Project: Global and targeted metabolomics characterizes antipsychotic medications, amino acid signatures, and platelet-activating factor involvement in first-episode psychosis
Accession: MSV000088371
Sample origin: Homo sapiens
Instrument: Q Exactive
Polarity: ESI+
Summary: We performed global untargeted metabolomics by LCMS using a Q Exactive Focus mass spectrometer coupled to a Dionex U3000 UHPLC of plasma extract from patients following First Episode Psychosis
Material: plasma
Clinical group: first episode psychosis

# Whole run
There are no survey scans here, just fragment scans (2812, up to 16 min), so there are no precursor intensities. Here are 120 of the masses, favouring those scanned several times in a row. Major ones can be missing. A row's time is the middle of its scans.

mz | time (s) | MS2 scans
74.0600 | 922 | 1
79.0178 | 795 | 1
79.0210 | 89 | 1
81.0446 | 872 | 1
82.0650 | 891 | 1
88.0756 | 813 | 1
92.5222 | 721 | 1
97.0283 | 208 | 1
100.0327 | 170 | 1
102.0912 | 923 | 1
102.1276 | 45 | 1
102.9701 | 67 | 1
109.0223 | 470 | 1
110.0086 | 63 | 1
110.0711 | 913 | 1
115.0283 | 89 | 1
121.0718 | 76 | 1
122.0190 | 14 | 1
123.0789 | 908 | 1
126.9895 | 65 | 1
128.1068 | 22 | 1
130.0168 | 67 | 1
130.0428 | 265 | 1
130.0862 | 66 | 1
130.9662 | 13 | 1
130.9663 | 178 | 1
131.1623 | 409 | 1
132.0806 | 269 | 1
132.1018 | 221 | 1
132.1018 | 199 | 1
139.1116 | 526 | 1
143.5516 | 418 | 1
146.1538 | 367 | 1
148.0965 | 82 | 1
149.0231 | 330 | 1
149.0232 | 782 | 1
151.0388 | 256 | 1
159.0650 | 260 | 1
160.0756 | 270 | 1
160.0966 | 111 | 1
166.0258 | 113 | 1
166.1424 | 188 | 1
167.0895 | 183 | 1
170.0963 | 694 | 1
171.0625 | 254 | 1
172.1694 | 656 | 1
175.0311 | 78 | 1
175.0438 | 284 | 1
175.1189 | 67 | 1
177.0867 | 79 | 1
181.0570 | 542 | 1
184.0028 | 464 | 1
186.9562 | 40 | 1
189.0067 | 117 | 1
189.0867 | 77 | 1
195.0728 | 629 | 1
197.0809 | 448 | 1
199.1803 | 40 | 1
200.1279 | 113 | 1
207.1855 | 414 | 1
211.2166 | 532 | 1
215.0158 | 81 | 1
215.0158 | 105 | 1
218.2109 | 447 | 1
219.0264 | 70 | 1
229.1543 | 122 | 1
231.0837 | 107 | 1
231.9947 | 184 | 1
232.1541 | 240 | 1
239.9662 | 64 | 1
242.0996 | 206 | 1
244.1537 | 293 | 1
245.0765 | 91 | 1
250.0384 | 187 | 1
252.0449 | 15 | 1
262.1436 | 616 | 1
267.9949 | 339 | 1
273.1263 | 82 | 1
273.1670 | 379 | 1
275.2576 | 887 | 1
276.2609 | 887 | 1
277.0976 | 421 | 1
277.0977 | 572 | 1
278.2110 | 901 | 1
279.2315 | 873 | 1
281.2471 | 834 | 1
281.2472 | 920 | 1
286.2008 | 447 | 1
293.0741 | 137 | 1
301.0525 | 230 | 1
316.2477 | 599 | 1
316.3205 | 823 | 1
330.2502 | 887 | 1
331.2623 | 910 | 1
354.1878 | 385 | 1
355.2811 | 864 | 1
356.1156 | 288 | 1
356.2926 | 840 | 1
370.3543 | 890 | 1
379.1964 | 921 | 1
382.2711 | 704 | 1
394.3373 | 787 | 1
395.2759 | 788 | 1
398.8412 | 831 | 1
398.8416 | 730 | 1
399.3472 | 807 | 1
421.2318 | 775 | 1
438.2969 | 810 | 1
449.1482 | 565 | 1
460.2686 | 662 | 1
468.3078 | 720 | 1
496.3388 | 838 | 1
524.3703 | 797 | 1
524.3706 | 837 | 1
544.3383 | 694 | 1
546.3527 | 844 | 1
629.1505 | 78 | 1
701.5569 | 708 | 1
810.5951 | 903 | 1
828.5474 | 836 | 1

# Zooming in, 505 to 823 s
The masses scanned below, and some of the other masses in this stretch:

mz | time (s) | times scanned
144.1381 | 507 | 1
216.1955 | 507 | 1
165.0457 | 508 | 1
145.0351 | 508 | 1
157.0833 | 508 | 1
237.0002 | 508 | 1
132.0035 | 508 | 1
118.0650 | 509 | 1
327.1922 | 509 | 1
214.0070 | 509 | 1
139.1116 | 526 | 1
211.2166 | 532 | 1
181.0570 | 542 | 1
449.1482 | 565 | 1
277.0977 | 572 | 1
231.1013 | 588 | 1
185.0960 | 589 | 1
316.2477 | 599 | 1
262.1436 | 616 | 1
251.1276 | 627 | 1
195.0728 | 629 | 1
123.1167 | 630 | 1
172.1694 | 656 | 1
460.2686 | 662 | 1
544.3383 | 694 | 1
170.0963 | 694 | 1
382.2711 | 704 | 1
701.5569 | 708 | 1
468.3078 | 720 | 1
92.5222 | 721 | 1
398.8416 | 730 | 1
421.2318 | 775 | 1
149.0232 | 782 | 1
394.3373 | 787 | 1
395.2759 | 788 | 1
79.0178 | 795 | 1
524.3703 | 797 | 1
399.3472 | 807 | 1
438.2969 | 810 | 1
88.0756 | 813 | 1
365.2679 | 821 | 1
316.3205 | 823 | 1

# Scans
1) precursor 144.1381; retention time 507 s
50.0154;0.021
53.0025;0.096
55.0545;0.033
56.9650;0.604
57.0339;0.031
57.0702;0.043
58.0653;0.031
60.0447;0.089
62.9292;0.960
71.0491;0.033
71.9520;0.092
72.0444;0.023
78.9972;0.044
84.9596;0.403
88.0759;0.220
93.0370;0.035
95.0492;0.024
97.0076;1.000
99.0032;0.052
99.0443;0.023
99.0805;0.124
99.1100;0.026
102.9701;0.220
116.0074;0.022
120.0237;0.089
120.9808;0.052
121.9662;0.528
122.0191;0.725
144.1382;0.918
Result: Likely formula C8H17NO ([M+H]+, ion C8H18NO+). Some main peaks are unassigned, so the spectrum may be mixed.

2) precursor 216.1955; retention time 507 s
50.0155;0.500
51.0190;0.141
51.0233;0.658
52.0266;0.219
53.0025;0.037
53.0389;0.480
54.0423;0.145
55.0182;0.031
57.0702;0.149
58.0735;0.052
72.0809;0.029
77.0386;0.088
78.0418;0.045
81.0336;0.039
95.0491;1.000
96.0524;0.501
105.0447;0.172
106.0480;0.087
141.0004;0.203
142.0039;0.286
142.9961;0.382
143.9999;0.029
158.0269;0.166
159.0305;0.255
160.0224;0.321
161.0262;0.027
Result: The ion is C12H26NO2+. This ion alone may not settle the call. Some main peaks are unassigned, so the spectrum may be mixed.

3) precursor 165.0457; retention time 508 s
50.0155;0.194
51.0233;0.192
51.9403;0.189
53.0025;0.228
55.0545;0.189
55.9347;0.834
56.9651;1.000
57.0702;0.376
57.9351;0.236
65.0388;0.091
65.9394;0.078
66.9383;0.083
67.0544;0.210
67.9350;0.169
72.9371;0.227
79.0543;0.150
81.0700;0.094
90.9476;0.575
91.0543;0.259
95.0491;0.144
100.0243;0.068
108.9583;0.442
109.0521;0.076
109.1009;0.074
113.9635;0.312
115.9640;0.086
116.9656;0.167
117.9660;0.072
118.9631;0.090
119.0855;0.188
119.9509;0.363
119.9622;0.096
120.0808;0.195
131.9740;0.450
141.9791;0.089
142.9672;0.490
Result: Small ions: 91.0543 C7H7+, 79.0543 C6H7+, 65.0388 C5H5+, 51.0233 C4H3+.

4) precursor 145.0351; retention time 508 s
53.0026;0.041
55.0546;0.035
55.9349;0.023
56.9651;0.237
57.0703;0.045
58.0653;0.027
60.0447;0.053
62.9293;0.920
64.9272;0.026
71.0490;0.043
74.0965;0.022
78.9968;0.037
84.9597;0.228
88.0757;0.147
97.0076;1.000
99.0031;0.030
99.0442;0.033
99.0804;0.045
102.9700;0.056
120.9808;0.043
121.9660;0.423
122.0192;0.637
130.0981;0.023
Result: No confident match or formula.

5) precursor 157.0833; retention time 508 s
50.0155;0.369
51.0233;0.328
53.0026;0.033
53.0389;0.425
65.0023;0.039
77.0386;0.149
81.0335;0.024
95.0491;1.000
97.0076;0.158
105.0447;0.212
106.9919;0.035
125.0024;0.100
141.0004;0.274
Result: Ion formula probably C6H14NaO3+. The call may need more than this one scan.

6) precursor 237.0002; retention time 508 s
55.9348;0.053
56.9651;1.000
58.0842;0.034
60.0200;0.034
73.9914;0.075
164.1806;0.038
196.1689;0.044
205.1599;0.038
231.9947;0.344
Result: Likely calcium adduct ion: CaC8H9N2O2S+.

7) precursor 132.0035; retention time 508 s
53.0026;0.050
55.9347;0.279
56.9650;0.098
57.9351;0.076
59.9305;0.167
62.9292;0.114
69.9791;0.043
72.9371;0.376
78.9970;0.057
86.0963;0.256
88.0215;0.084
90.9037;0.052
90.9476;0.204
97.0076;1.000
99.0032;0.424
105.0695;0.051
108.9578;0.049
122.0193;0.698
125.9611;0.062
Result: Likely inorganic or metal-containing ion. A better scan would help confirm this.

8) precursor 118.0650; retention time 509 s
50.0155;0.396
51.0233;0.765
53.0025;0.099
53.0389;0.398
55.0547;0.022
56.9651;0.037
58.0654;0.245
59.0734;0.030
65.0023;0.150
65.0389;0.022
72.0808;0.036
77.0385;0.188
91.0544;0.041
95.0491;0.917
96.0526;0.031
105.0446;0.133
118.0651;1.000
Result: The ion is C8H8N+.
Annotated peaks:
  50.0155: C4H2+•
  51.0233: C4H3+ loss of C4H5N
  53.0389: C4H5+ loss of C4H3N
  77.0385: C6H5+ loss of C2H3N
  91.0544: C7H7+ loss of HCN
  118.0651: precursor

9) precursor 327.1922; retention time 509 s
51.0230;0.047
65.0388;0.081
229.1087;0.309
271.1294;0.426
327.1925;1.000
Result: Ion formula probably C17H23N6O+.
Annotated peaks:
  51.0230: C4H3+
  65.0388: C5H5+
  229.1087: C12H13N4O+ loss of C5H10N2
  271.1294: C13H15N6O+ loss of C4H8
  327.1925: precursor
Chance of each structure for C17H22N6O [M+H]+:
  CCC(C)Nc1nc(C)nc2c(-c3ccc(=O)[nH]c3C)c(C)nn12, p=0.33
  other, p=0.67

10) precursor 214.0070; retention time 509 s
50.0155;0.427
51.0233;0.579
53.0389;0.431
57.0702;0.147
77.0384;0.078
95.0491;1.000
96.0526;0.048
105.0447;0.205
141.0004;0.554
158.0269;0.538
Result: Unassigned.

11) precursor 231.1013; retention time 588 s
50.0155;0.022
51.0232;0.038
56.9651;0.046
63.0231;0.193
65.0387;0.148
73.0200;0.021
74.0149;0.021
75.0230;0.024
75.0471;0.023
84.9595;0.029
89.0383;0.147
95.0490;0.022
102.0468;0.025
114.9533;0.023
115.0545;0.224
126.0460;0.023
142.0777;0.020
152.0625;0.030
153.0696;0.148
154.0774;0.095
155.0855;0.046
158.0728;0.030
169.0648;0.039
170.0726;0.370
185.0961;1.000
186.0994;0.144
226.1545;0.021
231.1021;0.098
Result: Likely formula C14H14O3 ([M+H]+, ion C14H15O3+). Likely class: Naphthalenes.
Annotated peaks:
  63.0231: C5H3+
  65.0387: C5H5+
  89.0383: C7H5+
  115.0545: C9H7+
  153.0696: C12H9+ loss of C2H6O3
  155.0855: C12H11+ loss of C2H4O3
  170.0726: C12H10O+•
  185.0961: C13H13O+ loss of CH2O2
  231.1021: precursor

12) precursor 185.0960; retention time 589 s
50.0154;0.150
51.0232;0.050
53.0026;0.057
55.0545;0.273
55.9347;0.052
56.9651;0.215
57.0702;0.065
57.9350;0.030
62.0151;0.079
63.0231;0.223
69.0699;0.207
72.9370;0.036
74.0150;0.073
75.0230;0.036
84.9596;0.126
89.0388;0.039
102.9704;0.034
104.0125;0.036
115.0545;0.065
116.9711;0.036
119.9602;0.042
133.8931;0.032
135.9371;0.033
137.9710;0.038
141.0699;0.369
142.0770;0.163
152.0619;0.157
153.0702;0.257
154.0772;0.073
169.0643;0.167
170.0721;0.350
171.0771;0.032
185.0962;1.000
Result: The ion is C13H13O+. Possibly formed in the source.
Annotated peaks:
  50.0154: C4H2+•
  51.0232: C4H3+
  53.0026: C3HO+
  55.0545: C4H7+
  63.0231: C5H3+
  69.0699: C5H9+
  89.0388: C7H5+ loss of C6H8O
  115.0545: C9H7+ loss of C4H6O
  141.0699: C11H9+ loss of C2H4O
  142.0770: C11H10+•
  152.0619: C12H8+•
  153.0702: C12H9+ loss of CH4O
  154.0772: C12H10+•
  169.0643: C12H9O+ loss of CH4
  170.0721: C12H10O+•
  185.0962: precursor

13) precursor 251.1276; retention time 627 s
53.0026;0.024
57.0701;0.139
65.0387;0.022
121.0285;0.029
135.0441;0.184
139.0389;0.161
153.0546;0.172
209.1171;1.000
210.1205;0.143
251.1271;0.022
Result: The ion is C14H19O4+.
Annotated peaks:
  57.0701: C4H9+
  135.0441: C8H7O2+
  139.0389: C7H7O3+
  153.0546: C8H9O3+ loss of C6H10O
  209.1171: C12H17O3+ loss of C2H2O
  251.1271: precursor

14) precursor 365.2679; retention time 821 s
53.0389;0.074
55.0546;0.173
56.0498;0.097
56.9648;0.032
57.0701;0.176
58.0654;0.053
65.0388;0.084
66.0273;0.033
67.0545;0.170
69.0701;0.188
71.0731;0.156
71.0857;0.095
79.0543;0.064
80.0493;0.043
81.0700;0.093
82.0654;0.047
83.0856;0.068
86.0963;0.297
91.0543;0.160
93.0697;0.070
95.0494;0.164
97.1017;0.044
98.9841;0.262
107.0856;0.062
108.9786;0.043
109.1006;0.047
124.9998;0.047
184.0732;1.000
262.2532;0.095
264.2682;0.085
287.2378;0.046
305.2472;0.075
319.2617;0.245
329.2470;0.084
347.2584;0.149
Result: Formula only (level 4): ion C22H37O4+; adduct uncertain.
Annotated peaks:
  53.0389: C4H5+
  55.0546: C4H7+
  57.0701: C4H9+
  65.0388: C5H5+
  67.0545: C5H7+
  69.0701: C5H9+
  71.0857: C5H11+
  79.0543: C6H7+
  81.0700: C6H9+
  83.0856: C6H11+
  91.0543: C7H7+
  93.0697: C7H9+
  95.0494: C6H7O+
  97.1017: C7H13+
  107.0856: C8H11+
  109.1006: C8H13+
  287.2378: C20H31O+ loss of C2H6O3
  305.2472: C20H33O2+ loss of C2H4O2
  319.2617: C21H35O2+ loss of CH2O2
  329.2470: C22H33O2+ loss of 2 H2O
  347.2584: C22H35O3+ loss of H2O

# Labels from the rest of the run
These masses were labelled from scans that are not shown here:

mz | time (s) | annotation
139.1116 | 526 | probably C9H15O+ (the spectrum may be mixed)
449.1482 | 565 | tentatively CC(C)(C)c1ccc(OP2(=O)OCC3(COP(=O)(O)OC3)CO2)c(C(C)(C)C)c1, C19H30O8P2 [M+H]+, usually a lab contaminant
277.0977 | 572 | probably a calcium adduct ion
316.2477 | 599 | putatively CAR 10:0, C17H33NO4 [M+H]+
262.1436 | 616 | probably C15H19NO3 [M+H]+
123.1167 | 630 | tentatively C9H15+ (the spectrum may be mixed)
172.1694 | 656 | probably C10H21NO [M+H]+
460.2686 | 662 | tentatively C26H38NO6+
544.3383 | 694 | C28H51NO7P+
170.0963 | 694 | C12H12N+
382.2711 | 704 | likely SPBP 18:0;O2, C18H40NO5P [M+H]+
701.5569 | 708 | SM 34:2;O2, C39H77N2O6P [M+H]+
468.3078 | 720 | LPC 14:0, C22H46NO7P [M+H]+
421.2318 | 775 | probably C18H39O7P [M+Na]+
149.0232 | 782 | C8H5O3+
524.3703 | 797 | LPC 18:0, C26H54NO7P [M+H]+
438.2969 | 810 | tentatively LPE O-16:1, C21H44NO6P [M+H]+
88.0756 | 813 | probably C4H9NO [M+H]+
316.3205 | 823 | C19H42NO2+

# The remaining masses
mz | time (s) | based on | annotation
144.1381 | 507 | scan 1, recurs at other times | probably C8H17NO [M+H]+ (the spectrum may be mixed) (perhaps background, or a peak's tail)
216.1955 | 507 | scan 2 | probably C12H26NO2+ (the spectrum may be mixed)
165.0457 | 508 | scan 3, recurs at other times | unassigned (perhaps background, or a peak's tail)
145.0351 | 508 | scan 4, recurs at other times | unassigned (perhaps background, or a peak's tail)
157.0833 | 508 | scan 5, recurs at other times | tentatively C6H14NaO3+ (perhaps background, or a peak's tail)
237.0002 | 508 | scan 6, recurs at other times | probably a calcium adduct ion (perhaps background, or a peak's tail)
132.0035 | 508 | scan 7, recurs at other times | probably an inorganic or metal-containing ion (perhaps background, or a peak's tail)
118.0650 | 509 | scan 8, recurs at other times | C8H8N+ (perhaps background, or a peak's tail)
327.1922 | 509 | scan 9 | tentatively C17H23N6O+
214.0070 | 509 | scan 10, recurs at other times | unassigned (perhaps background, or a peak's tail)
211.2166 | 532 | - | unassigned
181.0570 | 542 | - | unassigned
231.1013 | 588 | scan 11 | probably C14H14O3 [M+H]+
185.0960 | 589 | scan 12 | C13H13O+
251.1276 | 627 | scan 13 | C14H19O4+
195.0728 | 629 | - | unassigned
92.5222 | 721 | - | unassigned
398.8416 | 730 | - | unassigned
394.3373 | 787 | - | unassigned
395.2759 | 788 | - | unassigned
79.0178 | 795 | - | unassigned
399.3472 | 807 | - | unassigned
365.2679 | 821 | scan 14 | C22H37O4+